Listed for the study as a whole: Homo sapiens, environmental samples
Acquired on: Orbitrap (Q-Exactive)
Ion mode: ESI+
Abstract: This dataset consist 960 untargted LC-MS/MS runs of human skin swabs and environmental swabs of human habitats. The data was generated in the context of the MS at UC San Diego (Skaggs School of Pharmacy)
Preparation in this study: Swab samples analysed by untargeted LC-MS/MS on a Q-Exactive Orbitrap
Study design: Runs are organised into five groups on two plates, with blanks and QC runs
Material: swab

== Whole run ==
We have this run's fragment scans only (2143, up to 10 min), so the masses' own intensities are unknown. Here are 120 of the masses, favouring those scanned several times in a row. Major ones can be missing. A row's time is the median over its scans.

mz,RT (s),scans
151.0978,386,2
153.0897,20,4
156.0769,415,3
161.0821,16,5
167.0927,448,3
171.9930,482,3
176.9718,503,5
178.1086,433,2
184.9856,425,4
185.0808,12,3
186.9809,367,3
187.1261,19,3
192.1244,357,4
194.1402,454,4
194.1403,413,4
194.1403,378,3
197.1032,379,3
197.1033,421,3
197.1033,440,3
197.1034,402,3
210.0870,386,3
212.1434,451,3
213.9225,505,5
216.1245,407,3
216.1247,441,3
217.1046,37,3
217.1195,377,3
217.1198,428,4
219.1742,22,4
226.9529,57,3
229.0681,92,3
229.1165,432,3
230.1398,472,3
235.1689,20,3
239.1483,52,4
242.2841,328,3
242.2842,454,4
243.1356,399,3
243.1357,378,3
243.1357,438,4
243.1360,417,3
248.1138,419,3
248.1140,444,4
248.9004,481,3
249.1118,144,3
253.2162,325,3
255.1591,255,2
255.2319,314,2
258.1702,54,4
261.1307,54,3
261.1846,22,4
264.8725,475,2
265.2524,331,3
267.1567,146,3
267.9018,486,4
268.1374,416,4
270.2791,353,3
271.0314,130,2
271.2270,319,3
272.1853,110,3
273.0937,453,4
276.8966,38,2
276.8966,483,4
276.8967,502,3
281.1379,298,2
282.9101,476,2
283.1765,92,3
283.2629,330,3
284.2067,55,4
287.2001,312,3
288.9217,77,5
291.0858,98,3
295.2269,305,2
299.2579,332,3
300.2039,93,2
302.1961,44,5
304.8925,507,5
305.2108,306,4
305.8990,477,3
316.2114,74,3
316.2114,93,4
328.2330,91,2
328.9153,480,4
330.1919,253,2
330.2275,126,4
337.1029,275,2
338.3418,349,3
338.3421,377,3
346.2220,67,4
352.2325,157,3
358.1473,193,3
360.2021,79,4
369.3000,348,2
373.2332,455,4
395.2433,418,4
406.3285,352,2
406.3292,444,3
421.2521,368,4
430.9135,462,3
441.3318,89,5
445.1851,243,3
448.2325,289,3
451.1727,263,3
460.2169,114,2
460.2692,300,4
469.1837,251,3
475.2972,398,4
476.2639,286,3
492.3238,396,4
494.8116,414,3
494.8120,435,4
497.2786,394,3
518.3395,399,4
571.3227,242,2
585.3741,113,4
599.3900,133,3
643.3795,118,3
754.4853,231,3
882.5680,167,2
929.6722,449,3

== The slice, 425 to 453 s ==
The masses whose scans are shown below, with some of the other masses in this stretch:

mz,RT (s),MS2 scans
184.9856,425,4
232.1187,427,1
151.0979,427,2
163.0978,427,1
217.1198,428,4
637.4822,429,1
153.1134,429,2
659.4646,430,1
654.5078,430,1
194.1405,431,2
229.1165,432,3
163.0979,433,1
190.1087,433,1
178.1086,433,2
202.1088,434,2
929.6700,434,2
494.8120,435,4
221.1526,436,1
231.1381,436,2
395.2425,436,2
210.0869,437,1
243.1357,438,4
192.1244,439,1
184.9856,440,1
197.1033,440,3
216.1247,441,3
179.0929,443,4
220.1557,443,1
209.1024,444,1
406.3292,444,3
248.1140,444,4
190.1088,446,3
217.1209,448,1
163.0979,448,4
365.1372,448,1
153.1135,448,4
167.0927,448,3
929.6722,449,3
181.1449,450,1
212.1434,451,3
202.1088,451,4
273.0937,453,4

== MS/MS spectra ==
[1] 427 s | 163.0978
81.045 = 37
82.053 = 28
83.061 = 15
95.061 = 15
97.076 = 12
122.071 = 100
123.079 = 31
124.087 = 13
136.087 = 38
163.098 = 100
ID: Composition C8H11N4+; not identified further. Estimated probability 1.00.
Peak formulas, by exact mass:
- 81.045 = C4H5N2+ (C4H6N2 lost)
- 83.061 = C4H7N2+ (C4H4N2 lost)
- 95.061 = C5H7N2+ (C3H4N2 lost)
- 97.076 = C5H9N2+ (C3H2N2 lost)
- 122.071 = C6H8N3+ (C2H3N lost)
- 123.079 = C6H9N3+•
- 124.087 = C6H10N3+ (C2HN lost)
- 136.087 = C7H10N3+ (HCN lost)
- 163.098 = precursor

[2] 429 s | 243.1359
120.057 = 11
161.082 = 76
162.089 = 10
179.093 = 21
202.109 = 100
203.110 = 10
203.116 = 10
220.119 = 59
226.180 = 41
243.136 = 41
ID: Composition C12H15N6+; not identified further. This ion alone may not settle the call. Estimated probability 0.96.
Peak formulas, by exact mass:
- 161.082 = C8H9N4+ (C4H6N2 lost)
- 202.109 = C10H12N5+ (C2H3N lost)
- 243.136 = precursor

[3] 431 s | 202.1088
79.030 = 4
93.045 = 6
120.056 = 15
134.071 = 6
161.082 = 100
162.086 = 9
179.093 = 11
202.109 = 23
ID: Composition C10H12N5+; not identified further. Estimated probability 0.99.
Peak formulas, by exact mass:
- 79.030 = C4H3N2+ (C6H9N3 lost)
- 93.045 = C5H5N2+ (C5H7N3 lost)
- 120.056 = C6H6N3+ (C4H6N2 lost)
- 134.071 = C7H8N3+ (C3H4N2 lost)
- 161.082 = C8H9N4+ (C2H3N lost)
- 202.109 = precursor

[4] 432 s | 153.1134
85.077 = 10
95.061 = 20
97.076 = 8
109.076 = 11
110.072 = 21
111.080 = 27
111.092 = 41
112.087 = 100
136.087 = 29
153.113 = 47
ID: Composition C7H13N4+; not identified further. Estimated probability 1.00.
Peak formulas, by exact mass:
- 85.077 = C4H9N2+ (C3H4N2 lost)
- 95.061 = C5H7N2+ (C2H6N2 lost)
- 97.076 = C5H9N2+ (C2H4N2 lost)
- 109.076 = C6H9N2+ (CH4N2 lost)
- 110.072 = C5H8N3+ (C2H5N lost)
- 111.092 = C6H11N2+ (CH2N2 lost)
- 112.087 = C5H10N3+ (C2H3N lost)
- 136.087 = C7H10N3+ (NH3 lost)
- 153.113 = precursor

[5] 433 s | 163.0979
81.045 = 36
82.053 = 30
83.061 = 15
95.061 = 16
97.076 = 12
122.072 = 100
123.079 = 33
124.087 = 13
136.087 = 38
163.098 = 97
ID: Composition C8H11N4+; not identified further. Estimated probability 1.00.
Peak formulas, by exact mass:
- 81.045 = C4H5N2+ (C4H6N2 lost)
- 83.061 = C4H7N2+ (C4H4N2 lost)
- 95.061 = C5H7N2+ (C3H4N2 lost)
- 97.076 = C5H9N2+ (C3H2N2 lost)
- 122.072 = C6H8N3+ (C2H3N lost)
- 123.079 = C6H9N3+•
- 124.087 = C6H10N3+ (C2HN lost)
- 136.087 = C7H10N3+ (HCN lost)
- 163.098 = precursor

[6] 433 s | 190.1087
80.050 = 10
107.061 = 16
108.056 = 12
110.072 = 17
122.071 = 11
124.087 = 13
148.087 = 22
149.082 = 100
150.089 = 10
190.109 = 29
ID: Composition C9H12N5+; not identified further. Estimated probability 0.97.
Peak formulas, by exact mass:
- 80.050 = C5H6N+ (C4H6N4 lost)
- 107.061 = C6H7N2+ (C3H5N3 lost)
- 108.056 = C5H6N3+ (C4H6N2 lost)
- 110.072 = C5H8N3+ (C4H4N2 lost)
- 122.071 = C6H8N3+ (C3H4N2 lost)
- 124.087 = C6H10N3+ (C3H2N2 lost)
- 148.087 = C8H10N3+ (CH2N2 lost)
- 149.082 = C7H9N4+ (C2H3N lost)
- 190.109 = precursor

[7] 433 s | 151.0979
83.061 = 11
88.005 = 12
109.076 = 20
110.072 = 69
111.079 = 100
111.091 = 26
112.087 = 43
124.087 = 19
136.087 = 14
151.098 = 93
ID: Composition C7H11N4+; not identified further. Possibly formed in the source. Estimated probability 0.99.
Peak formulas, by exact mass:
- 83.061 = C4H7N2+ (C3H4N2 lost)
- 109.076 = C6H9N2+ (CH2N2 lost)
- 110.072 = C5H8N3+ (C2H3N lost)
- 111.091 = C6H11N2+ (CN2 lost)
- 112.087 = C5H10N3+ (C2HN lost)
- 124.087 = C6H10N3+ (HCN lost)
- 151.098 = precursor

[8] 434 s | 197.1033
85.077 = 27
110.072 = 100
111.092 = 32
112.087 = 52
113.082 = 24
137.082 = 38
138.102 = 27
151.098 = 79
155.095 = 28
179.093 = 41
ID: C8H13N4O2+; most likely C8H12N4O2 as [M+H]+. No structure assigned. Estimated probability 0.84.
Ranked candidates for C8H12N4O2 [M+H]+:
- 2-acetamido-3-(1H-imidazol-5-yl)propanamide, CC(=O)NC(Cc1cnc[nH]1)C(N)=O: 0.09
- N-acetyl-2-amino-3-(1H-imidazol-5-yl)propanamide, CC(=O)NC(=O)C(N)Cc1cnc[nH]1: 0.06
- CC(=N)NC(Cc1cnc[nH]1)C(=O)O (in silico): 0.03
- not listed: 0.82
Peak formulas, by exact mass:
- 85.077 = C4H9N2+ (C4H4N2O2 lost)
- 110.072 = C5H8N3+ (C3H5NO2 lost)
- 111.092 = C6H11N2+ (C2H2N2O2 lost)
- 112.087 = C5H10N3+ (C3H3NO2 lost)
- 113.082 = C4H9N4+ (C4H4O2 lost)
- 137.082 = C6H9N4+ (C2H4O2 lost)
- 138.102 = C7H12N3+ (CHNO2 lost)
- 151.098 = C7H11N4+ (CH2O2 lost)
- 179.093 = C8H11N4O+ (H2O lost)

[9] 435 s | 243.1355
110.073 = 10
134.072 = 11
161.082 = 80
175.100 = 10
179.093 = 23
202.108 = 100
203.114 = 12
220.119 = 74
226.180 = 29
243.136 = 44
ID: Composition C12H15N6+; not identified further. This ion alone may not settle the call. Estimated probability 0.97.
Peak formulas, by exact mass:
- 134.072 = C7H8N3+ (C5H7N3 lost)
- 161.082 = C8H9N4+ (C4H6N2 lost)
- 202.108 = C10H12N5+ (C2H3N lost)
- 243.136 = precursor

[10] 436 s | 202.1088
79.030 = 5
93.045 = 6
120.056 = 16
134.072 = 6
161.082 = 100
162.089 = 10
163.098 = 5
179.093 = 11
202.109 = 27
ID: Composition C10H12N5+; not identified further. Estimated probability 0.99.
Peak formulas, by exact mass:
- 79.030 = C4H3N2+ (C6H9N3 lost)
- 93.045 = C5H5N2+ (C5H7N3 lost)
- 120.056 = C6H6N3+ (C4H6N2 lost)
- 134.072 = C7H8N3+ (C3H4N2 lost)
- 161.082 = C8H9N4+ (C2H3N lost)
- 163.098 = C8H11N4+ (C2HN lost)
- 202.109 = precursor

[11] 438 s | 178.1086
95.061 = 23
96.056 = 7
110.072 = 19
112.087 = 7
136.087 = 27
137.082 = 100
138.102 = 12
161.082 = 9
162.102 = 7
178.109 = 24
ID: Composition C8H12N5+; not identified further. Estimated probability 1.00.
Peak formulas, by exact mass:
- 95.061 = C5H7N2+ (C3H5N3 lost)
- 96.056 = C4H6N3+ (C4H6N2 lost)
- 110.072 = C5H8N3+ (C3H4N2 lost)
- 112.087 = C5H10N3+ (C3H2N2 lost)
- 136.087 = C7H10N3+ (CH2N2 lost)
- 137.082 = C6H9N4+ (C2H3N lost)
- 138.102 = C7H12N3+ (CN2 lost)
- 161.082 = C8H9N4+ (NH3 lost)
- 178.109 = precursor

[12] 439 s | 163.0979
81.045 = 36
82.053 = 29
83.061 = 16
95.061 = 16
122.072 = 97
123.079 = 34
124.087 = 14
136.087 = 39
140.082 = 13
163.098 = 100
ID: Composition C8H11N4+; not identified further. Estimated probability 1.00.
Peak formulas, by exact mass:
- 81.045 = C4H5N2+ (C4H6N2 lost)
- 83.061 = C4H7N2+ (C4H4N2 lost)
- 95.061 = C5H7N2+ (C3H4N2 lost)
- 122.072 = C6H8N3+ (C2H3N lost)
- 123.079 = C6H9N3+•
- 124.087 = C6H10N3+ (C2HN lost)
- 136.087 = C7H10N3+ (HCN lost)
- 163.098 = precursor

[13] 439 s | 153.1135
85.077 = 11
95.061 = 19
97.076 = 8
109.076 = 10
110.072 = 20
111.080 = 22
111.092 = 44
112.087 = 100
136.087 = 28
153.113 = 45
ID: Composition C7H13N4+; not identified further. Estimated probability 1.00.
Peak formulas, by exact mass:
- 85.077 = C4H9N2+ (C3H4N2 lost)
- 95.061 = C5H7N2+ (C2H6N2 lost)
- 97.076 = C5H9N2+ (C2H4N2 lost)
- 109.076 = C6H9N2+ (CH4N2 lost)
- 110.072 = C5H8N3+ (C2H5N lost)
- 111.092 = C6H11N2+ (CH2N2 lost)
- 112.087 = C5H10N3+ (C2H3N lost)
- 136.087 = C7H10N3+ (NH3 lost)
- 153.113 = precursor

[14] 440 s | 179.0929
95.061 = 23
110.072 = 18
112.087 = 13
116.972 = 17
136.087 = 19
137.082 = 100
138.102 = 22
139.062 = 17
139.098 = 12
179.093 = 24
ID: Composition C8H11N4O+; not identified further. Estimated probability 0.96.
Peak formulas, by exact mass:
- 95.061 = C5H7N2+ (C3H4N2O lost)
- 110.072 = C5H8N3+ (C3H3NO lost)
- 112.087 = C5H10N3+ (C3HNO lost)
- 136.087 = C7H10N3+ (HNCO lost)
- 137.082 = C6H9N4+ (C2H2O lost)
- 139.062 = C5H7N4O+ (C3H4 lost)
- 179.093 = precursor

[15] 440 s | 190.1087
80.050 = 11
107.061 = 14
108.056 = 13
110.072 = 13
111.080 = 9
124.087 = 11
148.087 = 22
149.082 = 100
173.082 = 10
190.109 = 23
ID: Composition C9H12N5+; not identified further. Estimated probability 0.97.
Peak formulas, by exact mass:
- 80.050 = C5H6N+ (C4H6N4 lost)
- 107.061 = C6H7N2+ (C3H5N3 lost)
- 108.056 = C5H6N3+ (C4H6N2 lost)
- 110.072 = C5H8N3+ (C4H4N2 lost)
- 124.087 = C6H10N3+ (C3H2N2 lost)
- 148.087 = C8H10N3+ (CH2N2 lost)
- 149.082 = C7H9N4+ (C2H3N lost)
- 173.082 = C9H9N4+ (NH3 lost)
- 190.109 = precursor

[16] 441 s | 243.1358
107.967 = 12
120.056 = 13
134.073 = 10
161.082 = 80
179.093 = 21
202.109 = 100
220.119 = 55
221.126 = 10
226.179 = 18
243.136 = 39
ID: Composition C12H15N6+; not identified further. This ion alone may not settle the call. Estimated probability 0.96.
Peak formulas, by exact mass:
- 120.056 = C6H6N3+ (C6H9N3 lost)
- 161.082 = C8H9N4+ (C4H6N2 lost)
- 202.109 = C10H12N5+ (C2H3N lost)
- 243.136 = precursor

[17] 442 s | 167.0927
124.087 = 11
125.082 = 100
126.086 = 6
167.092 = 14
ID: C7H11N4O+; most likely C7H10N4O as [M+H]+. No structure assigned. Estimated probability 0.95. Class: Organonitrogen compounds.
Ranked candidates for C7H10N4O [M+H]+:
- CC(=O)Nc1nc(C)nc(C)n1 (in silico): 0.06
- CC(=O)Nc1nnc(C)c(C)n1 (in silico): 0.05
- N-[6-(methylamino)pyrimidin-4-yl]acetamide, CNc1cc(NC(C)=O)ncn1: 0.04
- not listed: 0.85
Peak formulas, by exact mass:
- 124.087 = C6H10N3+ (HNCO lost)
- 125.082 = C5H9N4+ (C2H2O lost)
- 167.092 = precursor

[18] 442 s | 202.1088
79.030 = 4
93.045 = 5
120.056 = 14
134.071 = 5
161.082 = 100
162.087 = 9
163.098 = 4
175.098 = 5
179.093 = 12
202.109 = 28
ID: Composition C10H12N5+; not identified further. Estimated probability 0.99.
Peak formulas, by exact mass:
- 79.030 = C4H3N2+ (C6H9N3 lost)
- 93.045 = C5H5N2+ (C5H7N3 lost)
- 120.056 = C6H6N3+ (C4H6N2 lost)
- 134.071 = C7H8N3+ (C3H4N2 lost)
- 161.082 = C8H9N4+ (C2H3N lost)
- 163.098 = C8H11N4+ (C2HN lost)
- 175.098 = C9H11N4+ (HCN lost)
- 202.109 = precursor

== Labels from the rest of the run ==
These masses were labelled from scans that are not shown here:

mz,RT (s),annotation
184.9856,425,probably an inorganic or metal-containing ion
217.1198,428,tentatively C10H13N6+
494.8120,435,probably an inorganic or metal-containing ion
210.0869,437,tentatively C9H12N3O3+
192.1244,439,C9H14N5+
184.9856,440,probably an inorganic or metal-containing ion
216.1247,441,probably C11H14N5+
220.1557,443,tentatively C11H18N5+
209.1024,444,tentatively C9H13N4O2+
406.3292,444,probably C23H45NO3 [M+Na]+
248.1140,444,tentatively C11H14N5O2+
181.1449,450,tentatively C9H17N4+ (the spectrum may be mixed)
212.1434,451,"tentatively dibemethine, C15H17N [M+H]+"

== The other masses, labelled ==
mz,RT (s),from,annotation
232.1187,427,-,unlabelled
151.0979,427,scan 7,C7H11N4+
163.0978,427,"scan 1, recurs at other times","C8H11N4+ (perhaps background, or a peak's tail)"
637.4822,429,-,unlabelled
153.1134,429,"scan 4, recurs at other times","C7H13N4+ (perhaps background, or a peak's tail)"
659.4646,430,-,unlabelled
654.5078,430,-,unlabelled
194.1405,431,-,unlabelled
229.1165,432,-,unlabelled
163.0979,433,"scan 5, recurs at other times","C8H11N4+ (perhaps background, or a peak's tail)"
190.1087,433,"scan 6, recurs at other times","C9H12N5+ (perhaps background, or a peak's tail)"
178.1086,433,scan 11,C8H12N5+
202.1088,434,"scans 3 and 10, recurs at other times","C10H12N5+ (perhaps background, or a peak's tail)"
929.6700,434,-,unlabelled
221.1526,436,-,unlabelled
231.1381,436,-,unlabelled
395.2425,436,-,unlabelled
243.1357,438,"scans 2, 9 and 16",probably C12H15N6+
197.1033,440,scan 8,probably C8H12N4O2 [M+H]+
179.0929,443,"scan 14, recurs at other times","C8H11N4O+ (perhaps background, or a peak's tail)"
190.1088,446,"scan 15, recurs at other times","C9H12N5+ (perhaps background, or a peak's tail)"
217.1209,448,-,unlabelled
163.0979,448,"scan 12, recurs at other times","C8H11N4+ (perhaps background, or a peak's tail)"
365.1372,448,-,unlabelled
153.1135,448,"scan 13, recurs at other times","C7H13N4+ (perhaps background, or a peak's tail)"
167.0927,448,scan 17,probably C7H10N4O [M+H]+
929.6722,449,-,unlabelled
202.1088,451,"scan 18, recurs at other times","C10H12N5+ (perhaps background, or a peak's tail)"
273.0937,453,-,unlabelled